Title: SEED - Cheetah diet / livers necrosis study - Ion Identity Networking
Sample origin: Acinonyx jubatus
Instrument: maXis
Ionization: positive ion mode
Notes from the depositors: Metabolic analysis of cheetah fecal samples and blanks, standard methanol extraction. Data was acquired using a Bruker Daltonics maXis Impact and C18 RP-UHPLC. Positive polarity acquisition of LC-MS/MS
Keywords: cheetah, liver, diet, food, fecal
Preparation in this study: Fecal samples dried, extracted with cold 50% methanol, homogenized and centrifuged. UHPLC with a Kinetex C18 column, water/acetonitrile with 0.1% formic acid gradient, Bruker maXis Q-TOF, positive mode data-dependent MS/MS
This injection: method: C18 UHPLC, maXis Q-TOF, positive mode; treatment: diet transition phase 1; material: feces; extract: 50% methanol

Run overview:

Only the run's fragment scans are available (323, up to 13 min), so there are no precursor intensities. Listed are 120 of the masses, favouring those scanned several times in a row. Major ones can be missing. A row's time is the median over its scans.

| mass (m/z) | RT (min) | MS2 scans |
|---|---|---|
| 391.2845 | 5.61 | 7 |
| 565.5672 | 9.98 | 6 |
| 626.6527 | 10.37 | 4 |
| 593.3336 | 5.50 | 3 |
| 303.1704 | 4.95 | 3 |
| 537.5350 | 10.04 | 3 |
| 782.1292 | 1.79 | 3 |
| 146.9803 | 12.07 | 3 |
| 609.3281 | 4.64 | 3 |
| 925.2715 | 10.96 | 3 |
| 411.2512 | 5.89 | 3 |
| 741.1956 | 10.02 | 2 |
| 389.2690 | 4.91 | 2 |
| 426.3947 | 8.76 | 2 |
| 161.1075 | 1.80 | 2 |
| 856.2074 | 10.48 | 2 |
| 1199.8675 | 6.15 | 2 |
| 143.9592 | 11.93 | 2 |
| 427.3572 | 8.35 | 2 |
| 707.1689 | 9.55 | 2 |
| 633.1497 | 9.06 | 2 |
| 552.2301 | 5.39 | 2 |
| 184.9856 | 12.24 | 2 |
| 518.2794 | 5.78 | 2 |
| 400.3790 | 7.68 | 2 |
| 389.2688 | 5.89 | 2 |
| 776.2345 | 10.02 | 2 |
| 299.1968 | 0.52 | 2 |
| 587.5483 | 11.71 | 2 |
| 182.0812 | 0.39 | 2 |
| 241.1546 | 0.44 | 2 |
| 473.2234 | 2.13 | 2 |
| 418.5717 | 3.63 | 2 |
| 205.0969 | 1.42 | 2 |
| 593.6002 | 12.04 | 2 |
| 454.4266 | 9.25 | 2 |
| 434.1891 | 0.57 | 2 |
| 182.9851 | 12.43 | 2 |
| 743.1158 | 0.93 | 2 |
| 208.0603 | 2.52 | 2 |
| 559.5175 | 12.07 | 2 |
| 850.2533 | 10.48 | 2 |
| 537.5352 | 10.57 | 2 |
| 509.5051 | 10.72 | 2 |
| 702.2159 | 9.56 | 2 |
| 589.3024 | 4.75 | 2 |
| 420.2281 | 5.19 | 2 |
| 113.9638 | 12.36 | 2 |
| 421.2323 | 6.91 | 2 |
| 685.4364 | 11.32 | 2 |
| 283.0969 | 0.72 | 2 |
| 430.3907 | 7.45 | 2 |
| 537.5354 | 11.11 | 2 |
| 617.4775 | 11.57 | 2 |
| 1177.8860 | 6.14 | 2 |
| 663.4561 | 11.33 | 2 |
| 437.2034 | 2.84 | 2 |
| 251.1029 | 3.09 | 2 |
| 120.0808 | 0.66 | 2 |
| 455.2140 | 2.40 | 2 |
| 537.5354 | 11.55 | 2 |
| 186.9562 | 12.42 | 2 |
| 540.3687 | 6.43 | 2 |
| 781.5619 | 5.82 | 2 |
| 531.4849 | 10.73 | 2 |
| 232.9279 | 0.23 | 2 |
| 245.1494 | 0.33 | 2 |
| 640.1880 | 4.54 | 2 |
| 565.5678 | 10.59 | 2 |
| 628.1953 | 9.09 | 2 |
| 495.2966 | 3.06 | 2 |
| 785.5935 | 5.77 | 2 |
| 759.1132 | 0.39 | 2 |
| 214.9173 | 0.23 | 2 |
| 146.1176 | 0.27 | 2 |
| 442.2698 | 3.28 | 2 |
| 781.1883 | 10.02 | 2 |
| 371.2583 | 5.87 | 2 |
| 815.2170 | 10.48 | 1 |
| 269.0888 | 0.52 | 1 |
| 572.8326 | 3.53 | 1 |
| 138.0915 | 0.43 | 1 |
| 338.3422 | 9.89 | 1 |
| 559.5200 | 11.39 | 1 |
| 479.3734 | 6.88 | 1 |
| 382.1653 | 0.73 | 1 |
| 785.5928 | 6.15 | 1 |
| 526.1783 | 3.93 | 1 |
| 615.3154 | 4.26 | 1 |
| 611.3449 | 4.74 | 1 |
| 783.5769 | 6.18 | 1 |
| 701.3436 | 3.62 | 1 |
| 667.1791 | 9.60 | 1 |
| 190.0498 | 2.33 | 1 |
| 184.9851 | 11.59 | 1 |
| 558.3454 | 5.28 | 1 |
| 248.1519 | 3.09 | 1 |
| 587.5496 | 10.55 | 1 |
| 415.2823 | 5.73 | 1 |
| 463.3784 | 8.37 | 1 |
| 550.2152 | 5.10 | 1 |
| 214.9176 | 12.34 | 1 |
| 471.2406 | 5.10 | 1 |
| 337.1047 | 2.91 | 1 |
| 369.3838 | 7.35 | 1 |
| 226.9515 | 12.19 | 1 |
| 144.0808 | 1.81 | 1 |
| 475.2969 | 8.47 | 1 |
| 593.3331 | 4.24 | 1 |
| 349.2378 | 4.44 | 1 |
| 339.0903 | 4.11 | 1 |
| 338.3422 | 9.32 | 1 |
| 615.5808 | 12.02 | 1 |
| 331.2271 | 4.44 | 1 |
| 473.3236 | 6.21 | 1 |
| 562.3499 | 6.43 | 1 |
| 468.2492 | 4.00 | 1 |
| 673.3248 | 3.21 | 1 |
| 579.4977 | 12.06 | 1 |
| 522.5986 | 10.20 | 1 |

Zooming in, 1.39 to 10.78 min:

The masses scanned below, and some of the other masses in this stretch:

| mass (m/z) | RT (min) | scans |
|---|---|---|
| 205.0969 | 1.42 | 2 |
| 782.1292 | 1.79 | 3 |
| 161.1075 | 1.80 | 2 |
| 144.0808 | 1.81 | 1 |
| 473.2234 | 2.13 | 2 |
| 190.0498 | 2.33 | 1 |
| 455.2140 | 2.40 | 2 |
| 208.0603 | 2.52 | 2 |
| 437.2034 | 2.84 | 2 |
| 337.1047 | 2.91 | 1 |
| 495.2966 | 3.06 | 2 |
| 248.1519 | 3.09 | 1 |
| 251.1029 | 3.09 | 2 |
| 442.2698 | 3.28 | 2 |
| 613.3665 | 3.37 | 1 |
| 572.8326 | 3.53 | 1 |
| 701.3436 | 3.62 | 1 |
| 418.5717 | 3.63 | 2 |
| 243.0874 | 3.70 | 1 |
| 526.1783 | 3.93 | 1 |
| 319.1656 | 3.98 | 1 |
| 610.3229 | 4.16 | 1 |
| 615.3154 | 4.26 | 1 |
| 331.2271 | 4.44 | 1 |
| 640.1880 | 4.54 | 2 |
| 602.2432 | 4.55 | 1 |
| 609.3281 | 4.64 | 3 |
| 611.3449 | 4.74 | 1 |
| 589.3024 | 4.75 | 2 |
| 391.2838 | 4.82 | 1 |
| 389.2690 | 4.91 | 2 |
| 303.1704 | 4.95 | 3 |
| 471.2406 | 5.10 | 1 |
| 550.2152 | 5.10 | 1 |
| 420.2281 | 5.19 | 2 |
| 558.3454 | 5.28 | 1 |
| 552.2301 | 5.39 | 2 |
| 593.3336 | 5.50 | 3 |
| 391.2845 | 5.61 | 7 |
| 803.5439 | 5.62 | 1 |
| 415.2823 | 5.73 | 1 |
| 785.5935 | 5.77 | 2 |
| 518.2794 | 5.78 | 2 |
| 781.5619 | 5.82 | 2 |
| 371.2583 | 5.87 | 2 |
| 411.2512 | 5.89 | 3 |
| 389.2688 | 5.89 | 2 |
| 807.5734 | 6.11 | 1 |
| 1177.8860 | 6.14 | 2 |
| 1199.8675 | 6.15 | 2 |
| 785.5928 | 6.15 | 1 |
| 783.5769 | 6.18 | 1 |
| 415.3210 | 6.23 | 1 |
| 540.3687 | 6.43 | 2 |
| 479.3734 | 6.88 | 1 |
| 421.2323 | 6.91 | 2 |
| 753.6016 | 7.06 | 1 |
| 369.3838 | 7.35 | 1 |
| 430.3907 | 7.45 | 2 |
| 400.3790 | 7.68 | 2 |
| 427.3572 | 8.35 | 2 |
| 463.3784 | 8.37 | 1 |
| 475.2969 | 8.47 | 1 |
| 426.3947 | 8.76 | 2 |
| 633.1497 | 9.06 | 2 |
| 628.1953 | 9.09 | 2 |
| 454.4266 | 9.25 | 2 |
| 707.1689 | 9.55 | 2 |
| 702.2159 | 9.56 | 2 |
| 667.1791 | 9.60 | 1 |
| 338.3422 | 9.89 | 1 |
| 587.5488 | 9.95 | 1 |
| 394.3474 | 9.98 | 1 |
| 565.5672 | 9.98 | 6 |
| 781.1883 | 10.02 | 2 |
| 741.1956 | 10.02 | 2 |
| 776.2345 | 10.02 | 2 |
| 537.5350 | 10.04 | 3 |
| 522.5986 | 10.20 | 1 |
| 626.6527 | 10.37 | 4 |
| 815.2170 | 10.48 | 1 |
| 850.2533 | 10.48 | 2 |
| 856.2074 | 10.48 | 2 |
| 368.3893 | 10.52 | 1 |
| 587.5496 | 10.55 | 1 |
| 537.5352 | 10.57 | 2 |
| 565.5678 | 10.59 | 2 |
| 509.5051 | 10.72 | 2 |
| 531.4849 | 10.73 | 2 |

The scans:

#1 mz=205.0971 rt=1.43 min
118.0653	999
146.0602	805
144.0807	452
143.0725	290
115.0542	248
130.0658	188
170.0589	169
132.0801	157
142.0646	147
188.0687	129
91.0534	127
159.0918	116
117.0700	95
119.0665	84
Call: [M+H]+ of Tryptophan (C11H12N2O2); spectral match. NC(Cc1c[nH]c2ccccc12)C(=O)O. (Organoheterocyclic compounds > Indoles and derivatives).
Fragment ions:
m/z 91.0534 C7H7+
m/z 115.0542 C9H7+ (loss of C2H6N2O2)
m/z 117.0700 C9H9+ (loss of C2H4N2O2)
m/z 118.0653 C8H8N+ (loss of C3H5NO2)
m/z 130.0658 C9H8N+ indolylmethyl (quinolinium)
m/z 132.0801 C9H10N+ (loss of C2H3NO2)
m/z 142.0646 C10H8N+ (loss of CH5NO2)
m/z 143.0725 C10H9N+•
m/z 144.0807 C10H10N+ (loss of CH3NO2)
m/z 146.0602 C9H8NO+ (loss of C2H5NO)
m/z 159.0918 C10H11N2+ tryptophan immonium

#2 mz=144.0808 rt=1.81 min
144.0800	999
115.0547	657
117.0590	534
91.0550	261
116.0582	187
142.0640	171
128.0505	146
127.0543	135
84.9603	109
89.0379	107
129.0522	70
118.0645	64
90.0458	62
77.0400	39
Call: Composition C10H10N+; not identified further. Estimated probability 1.00. Class: Indoles and derivatives.
Fragment ions:
m/z 89.0379 C7H5+ (loss of C3H5N)
m/z 91.0550 C7H7+ (loss of C3H3N)
m/z 115.0547 C9H7+ (loss of CH3N)
m/z 127.0543 C10H7+ (loss of NH3)
m/z 128.0505 C9H6N+ (loss of CH4)
m/z 144.0800 C10H10N+ precursor

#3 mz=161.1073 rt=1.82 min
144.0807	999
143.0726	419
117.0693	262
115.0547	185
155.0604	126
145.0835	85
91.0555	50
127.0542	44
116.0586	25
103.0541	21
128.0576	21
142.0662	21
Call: [M+H]+ of C10H12N2, probably Tryptamine, NCCc1c[nH]c2ccccc12. Estimated probability 0.83. Class: Indoles and derivatives.
Fragment ions:
m/z 115.0547 C9H7+ (loss of CH6N2)
m/z 117.0693 C9H9+ (loss of CH4N2)
m/z 143.0726 C10H9N+•
m/z 144.0807 C10H10N+ (loss of NH3)
Candidates for C10H12N2 [M+H]+, with the chance of each:
Tryptamine, NCCc1c[nH]c2ccccc12 (83%)
none of these (17%)

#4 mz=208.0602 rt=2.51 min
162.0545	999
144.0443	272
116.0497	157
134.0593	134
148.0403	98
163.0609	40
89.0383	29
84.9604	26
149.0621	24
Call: Likely formula C10H9NO4 ([M+H]+, ion C10H10NO4+). Estimated probability 1.00. Class: Indoles and derivatives.
Fragment ions:
m/z 116.0497 C8H6N+ (loss of C2H4O4)
m/z 134.0593 C8H8NO+ (loss of C2H2O3)
m/z 144.0443 C9H6NO+ (loss of CH2O2 + H2O)
m/z 148.0403 C8H6NO2+ (loss of C2H4O2)
m/z 162.0545 C9H8NO2+ (loss of CH2O2)
Candidates for C10H9NO4 [M+H]+, with the chance of each:
2-(7-hydroxy-2-oxo-1,3-dihydroindol-3-yl)acetic acid, O=C(O)CC1C(=O)Nc2c(O)cccc21 (14%)
2-(6-hydroxy-2-oxo-1,3-dihydroindol-3-yl)acetic acid, O=C(O)CC1C(=O)Nc2cc(O)ccc21 (5%)
2-(5-hydroxy-2-oxo-1,3-dihydroindol-3-yl)acetic acid, O=C(O)CC1C(=O)Nc2ccc(O)cc21 (in silico) (3%)
none of these (78%)

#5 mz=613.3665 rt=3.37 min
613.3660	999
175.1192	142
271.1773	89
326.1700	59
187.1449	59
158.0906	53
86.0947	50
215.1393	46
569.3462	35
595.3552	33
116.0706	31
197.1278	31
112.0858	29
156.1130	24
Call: Likely formula C27H48N8O8 ([M+H]+, ion C27H49N8O8+). Estimated probability 0.92.
Fragment ions:
m/z 116.0706 C5H10NO2+
m/z 156.1130 C7H14N3O+
m/z 175.1192 C6H15N4O2+
m/z 187.1449 C9H19N2O2+
m/z 197.1278 C10H17N2O2+
m/z 215.1393 C10H19N2O3+
m/z 271.1773 C12H23N4O3+
m/z 595.3552 C27H47N8O7+ (loss of H2O)
m/z 613.3660 C27H49N8O8+ precursor

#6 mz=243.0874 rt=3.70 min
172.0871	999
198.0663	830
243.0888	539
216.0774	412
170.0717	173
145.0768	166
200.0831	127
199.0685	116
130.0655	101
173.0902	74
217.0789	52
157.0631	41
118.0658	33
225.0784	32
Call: Neutral formula C12H10N4O2 ([M+H]+); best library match lumichrome, SMILES c12nc3cc(C)c(C)cc3nc1c(=O)[nH]c(=O)[nH]2.
Fragment ions:
m/z 118.0658 C8H8N+
m/z 130.0655 C9H8N+
m/z 145.0768 C9H9N2+ (loss of C3H2N2O2)
m/z 170.0717 C10H8N3+ (loss of C2H3NO2)
m/z 172.0871 C10H10N3+ (loss of C2HNO2)
m/z 198.0663 C11H8N3O+ (loss of CH3NO)
m/z 216.0774 C11H10N3O2+ (loss of HCN)
m/z 243.0888 C12H11N4O2+ precursor

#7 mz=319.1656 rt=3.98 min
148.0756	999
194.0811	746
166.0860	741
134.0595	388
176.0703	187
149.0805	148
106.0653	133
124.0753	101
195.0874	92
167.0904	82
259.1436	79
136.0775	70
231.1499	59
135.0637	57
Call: Likely formula C17H22N2O4 ([M+H]+, ion C17H23N2O4+). Estimated probability 0.88.
Fragment ions:
m/z 106.0653 C7H8N+
m/z 124.0753 C7H10NO+
m/z 134.0595 C8H8NO+
m/z 148.0756 C9H10NO+
m/z 166.0860 C9H12NO2+
m/z 176.0703 C10H10NO2+
m/z 194.0811 C10H12NO3+
m/z 231.1499 C14H19N2O+ (loss of C3H4O3)
m/z 259.1436 C15H19N2O2+ (loss of C2H4O2)

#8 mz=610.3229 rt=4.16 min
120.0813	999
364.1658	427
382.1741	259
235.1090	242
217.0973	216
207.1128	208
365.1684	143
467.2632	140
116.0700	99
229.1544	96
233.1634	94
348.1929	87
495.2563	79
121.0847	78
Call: Likely formula C32H43N5O7 ([M+H]+, ion C32H44N5O7+). Estimated probability 0.99. Class: Polypeptides.
Fragment ions:
m/z 116.0700 C5H10NO2+
m/z 120.0813 C8H10N+
m/z 207.1128 C11H15N2O2+
m/z 217.0973 C12H13N2O2+
m/z 229.1544 C11H21N2O3+
m/z 348.1929 C18H26N3O4+
m/z 364.1658 C21H22N3O3+
m/z 382.1741 C18H26N2O7+•
m/z 467.2632 C23H37N3O7+•
Candidates for C32H43N5O7 [M+H]+, with the chance of each:
CC(C)CC(NC(=O)C(Cc1ccccc1)NC(=O)C(CO)NC(=O)C(N)Cc1ccccc1)C(=O)N1CCCC1C(=O)O (in silico) (14%)
CCC(C)C(NC(=O)C(Cc1ccccc1)NC(=O)C(CO)NC(=O)C(N)Cc1ccccc1)C(=O)N1CCCC1C(=O)O (in silico) (10%)
none of these (76%)

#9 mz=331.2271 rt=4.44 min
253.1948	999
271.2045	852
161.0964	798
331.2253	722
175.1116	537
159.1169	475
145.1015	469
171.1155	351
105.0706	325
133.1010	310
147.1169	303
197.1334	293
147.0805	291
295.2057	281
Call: Composition C21H31O3+; not identified further. Estimated probability 1.00.
Fragment ions:
m/z 105.0706 C8H9+
m/z 133.1010 C10H13+
m/z 145.1015 C11H13+
m/z 147.0805 C10H11O+
m/z 147.1169 C11H15+
m/z 159.1169 C12H15+
m/z 161.0964 C11H13O+
m/z 175.1116 C12H15O+
m/z 197.1334 C15H17+
m/z 253.1948 C19H25+ (loss of C2H6O3)
m/z 295.2057 C21H27O+ (loss of 2 H2O)
m/z 331.2253 C21H31O3+ precursor
Candidates for C21H30O3 [M+H]+, with the chance of each:
CC(=O)OC1CCC2(C)C(CCC3C4=CCC(=O)C4(C)CCC32)C1 (11%)
CC(=O)OC1CCC2(C)C(CCC3C4=CC(=O)CC4(C)CCC32)C1 (7%)
CC(=O)OC1CCC2(C)C(CCC3C4CCC(=O)C(C)=C4CC32)C1 (5%)
CC(=O)OC1CCC2(C)C3=CC(=O)C4(C)CCCC4C3CCC2C1 (4%)
none of these (73%)

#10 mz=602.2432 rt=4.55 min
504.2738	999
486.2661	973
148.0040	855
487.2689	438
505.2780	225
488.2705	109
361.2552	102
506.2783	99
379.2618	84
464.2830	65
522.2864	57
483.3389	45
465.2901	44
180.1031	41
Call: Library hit: CC(CCC(=O)NCCS(=O)(=O)O)C1CCC2C3CCC4CC(OS(=O)(=O)O)CCC4(C)C3CC(O)C12C; C26H45NO9S2; [M+Na]+. The spectrum does not separate it from CC(CCC(=O)NCCS(=O)(=O)O)C1CCC2C3C(O)CC4CC(OS(=O)(=O)O)CCC4(C)C3CCC12C.
Fragment ions:
m/z 148.0040 C2H7NNaO3S+
m/z 486.2661 C22H41NNaO9+
m/z 522.2864 C26H45NNaO6S+ (loss of SO3)

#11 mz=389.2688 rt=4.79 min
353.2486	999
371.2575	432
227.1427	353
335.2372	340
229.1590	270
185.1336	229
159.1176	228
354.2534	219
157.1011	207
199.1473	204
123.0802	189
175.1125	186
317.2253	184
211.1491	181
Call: Composition C24H37O4+; not identified further. Estimated probability 1.00. Class: Steroids and steroid derivatives.
Fragment ions:
m/z 123.0802 C8H11O+
m/z 157.1011 C12H13+
m/z 159.1176 C12H15+
m/z 175.1125 C12H15O+
m/z 185.1336 C14H17+
m/z 199.1473 C15H19+
m/z 211.1491 C16H19+
m/z 227.1427 C16H19O+
m/z 229.1590 C16H21O+
m/z 317.2253 C24H29+
m/z 335.2372 C24H31O+ (loss of 3 H2O)
m/z 353.2486 C24H33O2+ (loss of 2 H2O)
m/z 371.2575 C24H35O3+ (loss of H2O)

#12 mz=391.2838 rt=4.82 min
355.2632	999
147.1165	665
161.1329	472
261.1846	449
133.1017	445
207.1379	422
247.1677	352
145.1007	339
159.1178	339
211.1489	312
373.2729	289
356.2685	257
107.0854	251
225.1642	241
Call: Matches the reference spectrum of cholic acid. Formula C24H40O5, ion [M+H-H2O]+, structure CC(CCC(=O)O)C1CCC2C3C(O)CC4CC(O)CCC4(C)C3CC(O)C12C.
Fragment ions:
m/z 107.0854 C8H11+
m/z 133.1017 C10H13+
m/z 145.1007 C11H13+
m/z 147.1165 C11H15+
m/z 159.1178 C12H15+
m/z 161.1329 C12H17+
m/z 207.1379 C13H19O2+
m/z 211.1489 C16H19+
m/z 261.1846 C17H25O2+
m/z 355.2632 C24H35O2+ (loss of 2 H2O)
m/z 373.2729 C24H37O3+ (loss of H2O)

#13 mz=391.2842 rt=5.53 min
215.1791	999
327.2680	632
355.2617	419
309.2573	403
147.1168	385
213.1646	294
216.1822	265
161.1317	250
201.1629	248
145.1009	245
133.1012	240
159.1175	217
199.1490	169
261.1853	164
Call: Putatively 12-Ketolithocholic acid (C24H38O4, [M+H]+): C1CC2(C)C(CCC3C2CC(=O)C2(C)C(C(C)CCC(=O)O)CCC32)CC1O. Belongs to Steroids and steroid derivatives.
Fragment ions:
m/z 133.1012 C10H13+
m/z 145.1009 C11H13+
m/z 147.1168 C11H15+
m/z 159.1175 C12H15+
m/z 161.1317 C12H17+
m/z 199.1490 C15H19+
m/z 201.1629 C15H21+
m/z 213.1646 C16H21+
m/z 215.1791 C16H23+
m/z 261.1853 C17H25O2+
m/z 309.2573 C23H33+
m/z 327.2680 C23H35O+ (loss of CH2O2 + H2O)

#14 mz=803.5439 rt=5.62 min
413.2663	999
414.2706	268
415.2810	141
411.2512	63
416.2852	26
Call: Appears at about the same time as scan 13, and together they fit one molecule, C24H38O4, as [M+H]+ there and [2M+Na]+ here. That would make the ion C48H76NaO8+.
Fragment ions:
m/z 411.2512 C24H36NaO4+
m/z 413.2663 C24H38NaO4+
m/z 415.2810 C24H40NaO4+

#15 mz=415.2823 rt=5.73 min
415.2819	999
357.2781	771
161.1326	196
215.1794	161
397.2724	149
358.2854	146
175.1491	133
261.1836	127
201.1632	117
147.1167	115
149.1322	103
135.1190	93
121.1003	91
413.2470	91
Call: [M+Na]+ of C24H40O4; probably ChenoDeoxyCholic acid, CC(CCC(=O)O)C1CCC2C3C(O)CC4CC(O)CCC4(C)C3CCC12C or a near isomer. Estimated probability 0.89. Class: Steroids and steroid derivatives.
Fragment ions:
m/z 121.1003 C9H13+
m/z 147.1167 C11H15+
m/z 149.1322 C11H17+
m/z 161.1326 C12H17+
m/z 175.1491 C13H19+
m/z 201.1632 C15H21+
m/z 215.1794 C16H23+
m/z 261.1836 C15H26NaO2+
m/z 397.2724 C24H38NaO3+ (loss of H2O)
m/z 415.2819 C24H40NaO4+ precursor

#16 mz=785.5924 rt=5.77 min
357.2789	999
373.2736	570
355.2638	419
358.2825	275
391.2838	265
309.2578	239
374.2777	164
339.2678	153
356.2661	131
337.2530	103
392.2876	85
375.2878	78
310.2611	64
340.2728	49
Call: Appears at about the same time as scan 15, and together they fit one molecule, C24H40O4, as [M+Na]+ there and [2M+H]+ here. The ion is then C48H81O8+.
Fragment ions:
m/z 309.2578 C23H33+
m/z 337.2530 C24H33O+
m/z 339.2678 C24H35O+
m/z 355.2638 C24H35O2+
m/z 357.2789 C24H37O2+
m/z 373.2736 C24H37O3+
m/z 391.2838 C24H39O4+

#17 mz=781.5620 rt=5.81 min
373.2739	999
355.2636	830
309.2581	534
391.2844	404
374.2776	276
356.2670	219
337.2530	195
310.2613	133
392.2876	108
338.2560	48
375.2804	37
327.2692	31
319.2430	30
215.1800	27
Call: Composition C48H77O8+; not identified further. Estimated probability 1.00. Class: Steroids and steroid derivatives.
Fragment ions:
m/z 309.2581 C23H33+
m/z 337.2530 C24H33O+
m/z 355.2636 C24H35O2+
m/z 373.2739 C24H37O3+
m/z 391.2844 C24H39O4+

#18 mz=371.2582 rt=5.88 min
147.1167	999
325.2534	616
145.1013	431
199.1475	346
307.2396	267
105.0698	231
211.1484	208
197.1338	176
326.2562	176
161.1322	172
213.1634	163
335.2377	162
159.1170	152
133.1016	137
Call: Composition C24H35O3+; not identified further. Estimated probability 1.00. Class: Steroids and steroid derivatives.
Fragment ions:
m/z 105.0698 C8H9+
m/z 133.1016 C10H13+
m/z 145.1013 C11H13+
m/z 147.1167 C11H15+
m/z 159.1170 C12H15+
m/z 161.1322 C12H17+
m/z 199.1475 C15H19+
m/z 211.1484 C16H19+
m/z 213.1634 C16H21+
m/z 325.2534 C23H33O+ (loss of CH2O2)
m/z 335.2377 C24H31O+ (loss of 2 H2O)

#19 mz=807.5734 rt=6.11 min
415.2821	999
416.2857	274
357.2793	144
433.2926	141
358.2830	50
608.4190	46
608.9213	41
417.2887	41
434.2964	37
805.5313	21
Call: Composition C48H80NaO8+; not identified further. Estimated probability 1.00. Class: Steroids and steroid derivatives.
Fragment ions:
m/z 357.2793 C24H37O2+
m/z 415.2821 C24H40NaO4+
m/z 433.2926 C24H42NaO5+

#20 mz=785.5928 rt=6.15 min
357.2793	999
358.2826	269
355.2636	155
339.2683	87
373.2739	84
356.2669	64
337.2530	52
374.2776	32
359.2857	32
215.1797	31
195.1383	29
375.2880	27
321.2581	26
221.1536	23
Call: Composition C48H81O8+; not identified further. Estimated probability 1.00. Class: Steroids and steroid derivatives.
Fragment ions:
m/z 337.2530 C24H33O+
m/z 339.2683 C24H35O+
m/z 355.2636 C24H35O2+
m/z 357.2793 C24H37O2+
m/z 373.2739 C24H37O3+

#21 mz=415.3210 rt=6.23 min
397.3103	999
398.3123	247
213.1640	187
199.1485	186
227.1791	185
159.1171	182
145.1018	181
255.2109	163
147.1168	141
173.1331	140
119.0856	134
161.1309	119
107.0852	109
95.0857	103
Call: Composition C27H43O3+; not identified further. Estimated probability 1.00. Class: Steroids and steroid derivatives.
Fragment ions:
m/z 95.0857 C7H11+
m/z 107.0852 C8H11+
m/z 119.0856 C9H11+
m/z 145.1018 C11H13+
m/z 147.1168 C11H15+
m/z 159.1171 C12H15+
m/z 173.1331 C13H17+
m/z 199.1485 C15H19+
m/z 213.1640 C16H21+
m/z 227.1791 C17H23+
m/z 255.2109 C19H27+
m/z 397.3103 C27H41O2+ (loss of H2O)
Candidates for C27H46O5 [M+H-2H2O]+, with the chance of each:
trihydroxycholestanoic acid, CC(CCCC(C)C1CCC2C3C(O)CC4CC(O)CCC4(C)C3CC(O)C12C)C(=O)O (14%)
none of these (86%)

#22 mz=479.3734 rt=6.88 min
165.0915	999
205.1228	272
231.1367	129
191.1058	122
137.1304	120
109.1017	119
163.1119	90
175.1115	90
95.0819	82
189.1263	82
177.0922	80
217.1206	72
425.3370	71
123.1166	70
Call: Likely formula C29H50O5 ([M+H]+, ion C29H51O5+). Estimated probability 0.97. Class: Prenol lipids.
Fragment ions:
m/z 109.1017 C8H13+
m/z 123.1166 C9H15+
m/z 163.1119 C11H15O+
m/z 165.0915 C10H13O2+
m/z 175.1115 C12H15O+
m/z 205.1228 C13H17O2+
Candidates for C29H50O5 [M+H]+, with the chance of each:
Cc1c(C)c2c(c(C)c1O)CCC(C)(CCCC(C)CCCC(C)(O)CCC(O)C(C)(C)O)O2 (29%)
Cc1c(C)c2c(c(C)c1O)CCC(C)(CCCC(CO)CCCC(CO)CCCC(C)CO)O2 (9%)
CCC(O)C(O)CCC(C)(O)CCCC(C)CCCC1(C)CCc2c(C)c(O)c(C)c(C)c2O1 (8%)
none of these (54%)

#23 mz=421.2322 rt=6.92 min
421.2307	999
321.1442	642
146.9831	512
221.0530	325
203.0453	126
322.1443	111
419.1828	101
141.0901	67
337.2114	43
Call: Neutral formula C18H39O7P ([M+Na]+); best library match Tri(butoxyethyl)phosphate, SMILES CCCCOCCOP(=O)(OCCOCCCC)OCCOCCCC. Class: Organic phosphoric acids and derivatives.
Fragment ions:
m/z 203.0453 C6H13NaO4P+
m/z 321.1442 C12H27NaO6P+
m/z 421.2307 C18H39NaO7P+ precursor

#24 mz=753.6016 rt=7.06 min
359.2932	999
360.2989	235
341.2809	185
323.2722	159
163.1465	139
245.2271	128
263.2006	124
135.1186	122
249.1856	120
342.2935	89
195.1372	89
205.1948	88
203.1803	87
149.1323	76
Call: Composition C48H81O6+; not identified further. Estimated probability 1.00. Class: Steroids and steroid derivatives.
Fragment ions:
m/z 149.1323 C11H17+
m/z 195.1372 C12H19O2+
m/z 203.1803 C15H23+
m/z 205.1948 C15H25+
m/z 245.2271 C18H29+
m/z 249.1856 C16H25O2+
m/z 263.2006 C17H27O2+
m/z 323.2722 C24H35+
m/z 359.2932 C24H39O2+

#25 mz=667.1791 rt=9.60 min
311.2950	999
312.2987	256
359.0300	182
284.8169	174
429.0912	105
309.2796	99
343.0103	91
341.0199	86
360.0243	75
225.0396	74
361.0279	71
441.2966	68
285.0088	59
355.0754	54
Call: Reads as siloxane background ion. Estimated probability 0.95.

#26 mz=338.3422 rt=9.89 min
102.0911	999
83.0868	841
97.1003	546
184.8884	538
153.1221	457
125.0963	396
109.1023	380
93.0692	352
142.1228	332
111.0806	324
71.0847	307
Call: Likely formula C22H43NO ([M+H]+, ion C22H44NO+). Estimated probability 0.70.
Fragment ions:
m/z 71.0847 C5H11+
m/z 93.0692 C7H9+
m/z 97.1003 C7H13+
m/z 102.0911 C5H12NO+
m/z 111.0806 C7H11O+
m/z 125.0963 C8H13O+
m/z 142.1228 C8H16NO+

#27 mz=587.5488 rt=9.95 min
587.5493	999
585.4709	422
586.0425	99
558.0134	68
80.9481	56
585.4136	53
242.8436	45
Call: Composition C36H72N2NaO2+; not identified further. This ion alone may not settle the call.

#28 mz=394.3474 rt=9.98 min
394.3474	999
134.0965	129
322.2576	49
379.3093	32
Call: [M+H]+ of C28H43N; probably DODPA, CC(C)(C)CC(C)(C)c1ccc(Nc2ccc(C(C)(C)CC(C)(C)C)cc2)cc1 or a near isomer. Estimated probability 0.76. Class: Benzene and substituted derivatives. This scan alone may not settle the call.
Fragment ions:
m/z 134.0965 C9H12N+
m/z 394.3474 C28H44N+ precursor
Candidates for C28H43N [M+H]+, with the chance of each:
DODPA, CC(C)(C)CC(C)(C)c1ccc(Nc2ccc(C(C)(C)CC(C)(C)C)cc2)cc1 (43%)
CCCCCC(C)(C)c1ccc(Nc2ccc(C(C)(C)CCCCC)cc2)cc1 (12%)
CCC(C)(C)C(C)(C)c1ccc(Nc2ccc(C(C)(C)C(C)(C)CC)cc2)cc1 (4%)
CCCC(C)C(C)(C)c1ccc(Nc2ccc(C(C)(C)C(C)CCC)cc2)cc1 (3%)
none of these (38%)

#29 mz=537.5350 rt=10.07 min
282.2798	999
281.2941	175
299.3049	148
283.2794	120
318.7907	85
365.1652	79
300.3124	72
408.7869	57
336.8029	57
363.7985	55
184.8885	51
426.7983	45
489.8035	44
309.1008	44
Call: Tentatively N-[2-(hexadecanoylamino)ethyl]hexadecanamide, CCCCCCCCCCCCCCCC(=O)NCCNC(=O)CCCCCCCCCCCCCCC or a related isomer (C34H68N2O2, [M+H]+). Estimated probability 0.64. Class: Fatty Acyls.
Fragment ions:
m/z 281.2941 C18H37N2+
m/z 282.2798 C18H36NO+
m/z 299.3049 C18H39N2O+

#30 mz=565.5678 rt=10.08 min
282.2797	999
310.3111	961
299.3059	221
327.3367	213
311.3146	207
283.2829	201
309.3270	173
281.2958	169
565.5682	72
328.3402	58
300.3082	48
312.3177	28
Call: [M+H]+ of C36H72N2O2; probably N-[2-(hexadecanoylamino)ethyl]octadecanamide, CCCCCCCCCCCCCCCCCC(=O)NCCNC(=O)CCCCCCCCCCCCCCC or a near isomer. Estimated probability 0.73. Class: Fatty Acyls.
Fragment ions:
m/z 281.2958 C18H37N2+
m/z 282.2797 C18H36NO+
m/z 299.3059 C18H39N2O+
m/z 309.3270 C20H41N2+
m/z 310.3111 C20H40NO+
m/z 327.3367 C20H43N2O+
m/z 565.5682 C36H73N2O2+ precursor

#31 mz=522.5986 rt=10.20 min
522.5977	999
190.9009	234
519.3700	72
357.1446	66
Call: Best ion formula, uncertain: C36H76N+. This scan alone may not settle the call.

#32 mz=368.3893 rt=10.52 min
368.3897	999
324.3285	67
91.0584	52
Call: Composition C24H50NO+; not identified further. This scan alone may not settle the call.

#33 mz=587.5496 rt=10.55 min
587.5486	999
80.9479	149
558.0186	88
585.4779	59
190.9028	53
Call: Composition C36H72N2NaO2+; not identified further. This ion alone may not settle the call.

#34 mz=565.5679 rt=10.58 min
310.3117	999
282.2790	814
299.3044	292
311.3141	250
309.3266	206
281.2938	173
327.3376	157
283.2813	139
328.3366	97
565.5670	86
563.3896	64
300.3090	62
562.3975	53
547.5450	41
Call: [M+H]+ of C36H72N2O2; probably N-[2-(hexadecanoylamino)ethyl]octadecanamide, CCCCCCCCCCCCCCCCCC(=O)NCCNC(=O)CCCCCCCCCCCCCCC or a near isomer. Estimated probability 0.73. Class: Fatty Acyls.
Fragment ions:
m/z 282.2790 C18H36NO+
m/z 309.3266 C20H41N2+
m/z 310.3117 C20H40NO+
m/z 327.3376 C20H43N2O+
m/z 565.5670 C36H73N2O2+ precursor

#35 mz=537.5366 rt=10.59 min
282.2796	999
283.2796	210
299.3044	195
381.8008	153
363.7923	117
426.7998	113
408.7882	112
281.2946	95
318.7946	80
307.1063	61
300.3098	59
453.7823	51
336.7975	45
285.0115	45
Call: Tentatively N-[2-(hexadecanoylamino)ethyl]hexadecanamide, CCCCCCCCCCCCCCCC(=O)NCCNC(=O)CCCCCCCCCCCCCCC or a related isomer (C34H68N2O2, [M+H]+). Estimated probability 0.64.
Fragment ions:
m/z 281.2946 C18H37N2+
m/z 282.2796 C18H36NO+

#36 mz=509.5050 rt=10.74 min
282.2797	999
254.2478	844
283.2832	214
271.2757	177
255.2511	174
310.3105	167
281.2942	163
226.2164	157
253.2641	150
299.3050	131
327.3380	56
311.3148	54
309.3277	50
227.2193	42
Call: Tentatively N-[2-(tetradecanoylamino)ethyl]hexadecanamide, CCCCCCCCCCCCCCCC(=O)NCCNC(=O)CCCCCCCCCCCCC or a related isomer (C32H64N2O2, [M+H]+). Estimated probability 0.50. Class: Fatty Acyls.
Fragment ions:
m/z 226.2164 C14H28NO+
m/z 253.2641 C16H33N2+
m/z 254.2478 C16H32NO+
m/z 271.2757 C16H35N2O+
m/z 281.2942 C18H37N2+
m/z 282.2797 C18H36NO+
m/z 299.3050 C18H39N2O+
m/z 309.3277 C20H41N2+
m/z 310.3105 C20H40NO+
m/z 327.3380 C20H43N2O+

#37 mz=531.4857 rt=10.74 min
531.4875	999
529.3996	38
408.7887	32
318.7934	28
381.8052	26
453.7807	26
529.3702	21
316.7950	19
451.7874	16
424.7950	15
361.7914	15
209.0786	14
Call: Composition C32H64N2NaO2+; not identified further. This ion alone may not settle the call.

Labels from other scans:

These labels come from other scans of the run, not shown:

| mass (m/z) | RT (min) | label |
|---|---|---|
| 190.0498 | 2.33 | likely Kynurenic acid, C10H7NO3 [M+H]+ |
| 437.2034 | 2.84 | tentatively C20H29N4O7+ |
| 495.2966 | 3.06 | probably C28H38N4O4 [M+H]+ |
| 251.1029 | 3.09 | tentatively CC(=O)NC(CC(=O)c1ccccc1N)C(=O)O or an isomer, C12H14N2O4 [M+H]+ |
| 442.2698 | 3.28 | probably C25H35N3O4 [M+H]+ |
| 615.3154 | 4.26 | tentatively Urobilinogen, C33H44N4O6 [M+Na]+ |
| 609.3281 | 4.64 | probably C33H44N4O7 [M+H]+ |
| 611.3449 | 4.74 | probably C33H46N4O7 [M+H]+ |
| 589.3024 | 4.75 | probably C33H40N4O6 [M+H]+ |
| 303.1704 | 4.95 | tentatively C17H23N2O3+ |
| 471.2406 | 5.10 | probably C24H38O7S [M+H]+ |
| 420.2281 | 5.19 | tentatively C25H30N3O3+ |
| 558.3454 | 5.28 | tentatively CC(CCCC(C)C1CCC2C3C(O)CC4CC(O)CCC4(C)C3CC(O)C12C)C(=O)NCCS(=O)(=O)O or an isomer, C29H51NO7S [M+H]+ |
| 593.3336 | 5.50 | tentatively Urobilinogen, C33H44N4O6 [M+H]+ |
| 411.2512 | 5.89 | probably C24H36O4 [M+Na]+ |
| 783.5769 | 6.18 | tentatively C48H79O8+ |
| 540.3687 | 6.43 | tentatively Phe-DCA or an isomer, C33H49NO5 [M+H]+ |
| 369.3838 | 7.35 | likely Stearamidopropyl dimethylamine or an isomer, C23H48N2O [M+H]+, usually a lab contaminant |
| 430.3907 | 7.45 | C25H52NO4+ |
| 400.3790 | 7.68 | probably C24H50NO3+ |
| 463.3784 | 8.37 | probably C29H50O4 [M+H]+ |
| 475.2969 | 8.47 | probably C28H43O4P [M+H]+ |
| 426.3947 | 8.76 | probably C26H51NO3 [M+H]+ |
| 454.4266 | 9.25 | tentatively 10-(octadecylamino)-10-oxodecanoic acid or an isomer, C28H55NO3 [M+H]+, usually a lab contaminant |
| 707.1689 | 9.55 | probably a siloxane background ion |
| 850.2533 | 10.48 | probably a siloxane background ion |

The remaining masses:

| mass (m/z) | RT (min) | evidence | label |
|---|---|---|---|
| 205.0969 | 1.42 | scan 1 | putatively Tryptophan, C11H12N2O2 [M+H]+ |
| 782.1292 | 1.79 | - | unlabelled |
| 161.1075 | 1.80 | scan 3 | likely Tryptamine, C10H12N2 [M+H]+ |
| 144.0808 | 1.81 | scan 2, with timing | probably [M+H-NH3]+ of the molecule that gives 161.1075 (likely Tryptamine) |
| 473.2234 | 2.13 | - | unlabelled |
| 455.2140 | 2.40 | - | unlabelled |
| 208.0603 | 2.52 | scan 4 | probably C10H9NO4 [M+H]+ |
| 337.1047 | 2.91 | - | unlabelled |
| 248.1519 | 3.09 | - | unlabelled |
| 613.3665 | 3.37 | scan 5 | probably C27H48N8O8 [M+H]+ |
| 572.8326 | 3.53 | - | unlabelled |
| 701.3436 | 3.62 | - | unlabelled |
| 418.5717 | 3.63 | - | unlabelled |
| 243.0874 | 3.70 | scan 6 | putatively lumichrome, C12H10N4O2 [M+H]+ |
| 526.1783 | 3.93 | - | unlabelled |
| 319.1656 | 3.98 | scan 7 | probably C17H22N2O4 [M+H]+ |
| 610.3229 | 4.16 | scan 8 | probably C32H43N5O7 [M+H]+ |
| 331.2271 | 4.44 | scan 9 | C21H31O3+ |
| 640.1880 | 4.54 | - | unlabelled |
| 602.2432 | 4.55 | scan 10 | putatively CC(CCC(=O)NCCS(=O)(=O)O)C1CCC2C3CCC4CC(OS(=O)(=O)O)CCC4(C)C3CC(O)C12C or an isomer, C26H45NO9S2 [M+Na]+ |
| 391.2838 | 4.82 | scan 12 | putatively cholic acid, C24H40O5 [M+H-H2O]+ |
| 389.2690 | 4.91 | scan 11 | C24H37O4+ |
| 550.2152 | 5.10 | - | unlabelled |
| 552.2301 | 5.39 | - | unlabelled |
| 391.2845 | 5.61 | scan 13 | putatively 12-Ketolithocholic acid, C24H38O4 [M+H]+ |
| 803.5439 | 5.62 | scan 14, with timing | probably [2M+Na]+ of the molecule that gives 391.2845 (putatively 12-Ketolithocholic acid) |
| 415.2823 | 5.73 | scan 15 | likely ChenoDeoxyCholic acid or an isomer, C24H40O4 [M+Na]+ |
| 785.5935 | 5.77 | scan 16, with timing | probably [2M+H]+ of the molecule that gives 415.2823 (likely ChenoDeoxyCholic acid or an isomer) |
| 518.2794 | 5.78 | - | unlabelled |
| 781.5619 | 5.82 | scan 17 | C48H77O8+ |
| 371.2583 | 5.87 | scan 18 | C24H35O3+ |
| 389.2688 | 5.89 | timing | probably [M+H]+ of the molecule that gives 411.2512 (C24H36O4) |
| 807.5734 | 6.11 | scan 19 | C48H80NaO8+ |
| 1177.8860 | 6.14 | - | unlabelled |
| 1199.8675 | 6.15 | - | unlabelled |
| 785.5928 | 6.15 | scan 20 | C48H81O8+ |
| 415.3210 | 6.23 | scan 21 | C27H43O3+ |
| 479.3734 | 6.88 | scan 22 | probably C29H50O5 [M+H]+ |
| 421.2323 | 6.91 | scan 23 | putatively Tri(butoxyethyl)phosphate, C18H39O7P [M+Na]+, usually a lab contaminant |
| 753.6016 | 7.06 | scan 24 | C48H81O6+ |
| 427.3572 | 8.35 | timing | probably [M+H-2H2O]+ of the molecule that gives 463.3784 (C29H50O4) |
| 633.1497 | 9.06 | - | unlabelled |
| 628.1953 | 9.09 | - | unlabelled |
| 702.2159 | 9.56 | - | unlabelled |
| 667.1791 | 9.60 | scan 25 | probably a siloxane background ion |
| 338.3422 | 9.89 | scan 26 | probably C22H43NO [M+H]+ |
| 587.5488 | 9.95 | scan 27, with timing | probably [M+Na]+ of the molecule that gives 565.5672 (likely N-[2-(hexadecanoylamino)ethyl]octadecanamide or an isomer), usually a lab contaminant |
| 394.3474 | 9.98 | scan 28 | likely DODPA or an isomer, C28H43N [M+H]+, usually a lab contaminant |
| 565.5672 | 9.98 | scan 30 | likely N-[2-(hexadecanoylamino)ethyl]octadecanamide or an isomer, C36H72N2O2 [M+H]+, usually a lab contaminant |
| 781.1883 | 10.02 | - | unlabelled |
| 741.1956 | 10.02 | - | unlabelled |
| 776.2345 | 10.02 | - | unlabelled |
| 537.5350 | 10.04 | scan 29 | tentatively N-[2-(hexadecanoylamino)ethyl]hexadecanamide or an isomer, C34H68N2O2 [M+H]+, usually a lab contaminant |
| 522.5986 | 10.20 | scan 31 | tentatively C36H76N+ |
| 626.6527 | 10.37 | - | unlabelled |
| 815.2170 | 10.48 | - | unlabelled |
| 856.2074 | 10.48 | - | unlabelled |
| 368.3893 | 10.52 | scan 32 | probably C24H50NO+ |
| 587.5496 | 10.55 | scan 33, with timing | probably [M+Na]+ of the molecule that gives 565.5678 (likely N-[2-(hexadecanoylamino)ethyl]octadecanamide or an isomer), usually a lab contaminant |
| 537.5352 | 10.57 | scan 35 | tentatively N-[2-(hexadecanoylamino)ethyl]hexadecanamide or an isomer, C34H68N2O2 [M+H]+, usually a lab contaminant |
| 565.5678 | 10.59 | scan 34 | likely N-[2-(hexadecanoylamino)ethyl]octadecanamide or an isomer, C36H72N2O2 [M+H]+, usually a lab contaminant |
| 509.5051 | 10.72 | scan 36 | tentatively N-[2-(tetradecanoylamino)ethyl]hexadecanamide or an isomer, C32H64N2O2 [M+H]+, usually a lab contaminant |
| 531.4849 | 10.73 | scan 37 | probably C32H64N2NaO2+ |

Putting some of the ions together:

- At 1.80 min, 2 masses probably come from one molecule, likely Tryptamine (C10H12N2): 161.1075 [M+H]+ and 144.0808 [M+H-NH3]+.
- At 5.61 min, 2 masses probably come from one molecule, putatively 12-Ketolithocholic acid (C24H38O4): 391.2845 [M+H]+ and 803.5439 [2M+Na]+.
- At 5.73 min, 2 masses probably come from one molecule, likely ChenoDeoxyCholic acid or an isomer (C24H40O4): 415.2823 [M+Na]+ and 785.5935 [2M+H]+.
- At 5.89 min, 2 masses probably come from one molecule, C24H36O4: 411.2512 [M+Na]+ and 389.2688 [M+H]+.
- At 8.37 min, 2 masses probably come from one molecule, C29H50O4: 463.3784 [M+H]+ and 427.3572 [M+H-2H2O]+.
- At 9.98 min, 2 masses probably come from one molecule, likely N-[2-(hexadecanoylamino)ethyl]octadecanamide or an isomer (C36H72N2O2), usually a lab contaminant: 565.5672 [M+H]+ and 587.5488 [M+Na]+.
- At 10.59 min, 2 masses probably come from one molecule, likely N-[2-(hexadecanoylamino)ethyl]octadecanamide or an isomer (C36H72N2O2), usually a lab contaminant: 565.5678 [M+H]+ and 587.5496 [M+Na]+.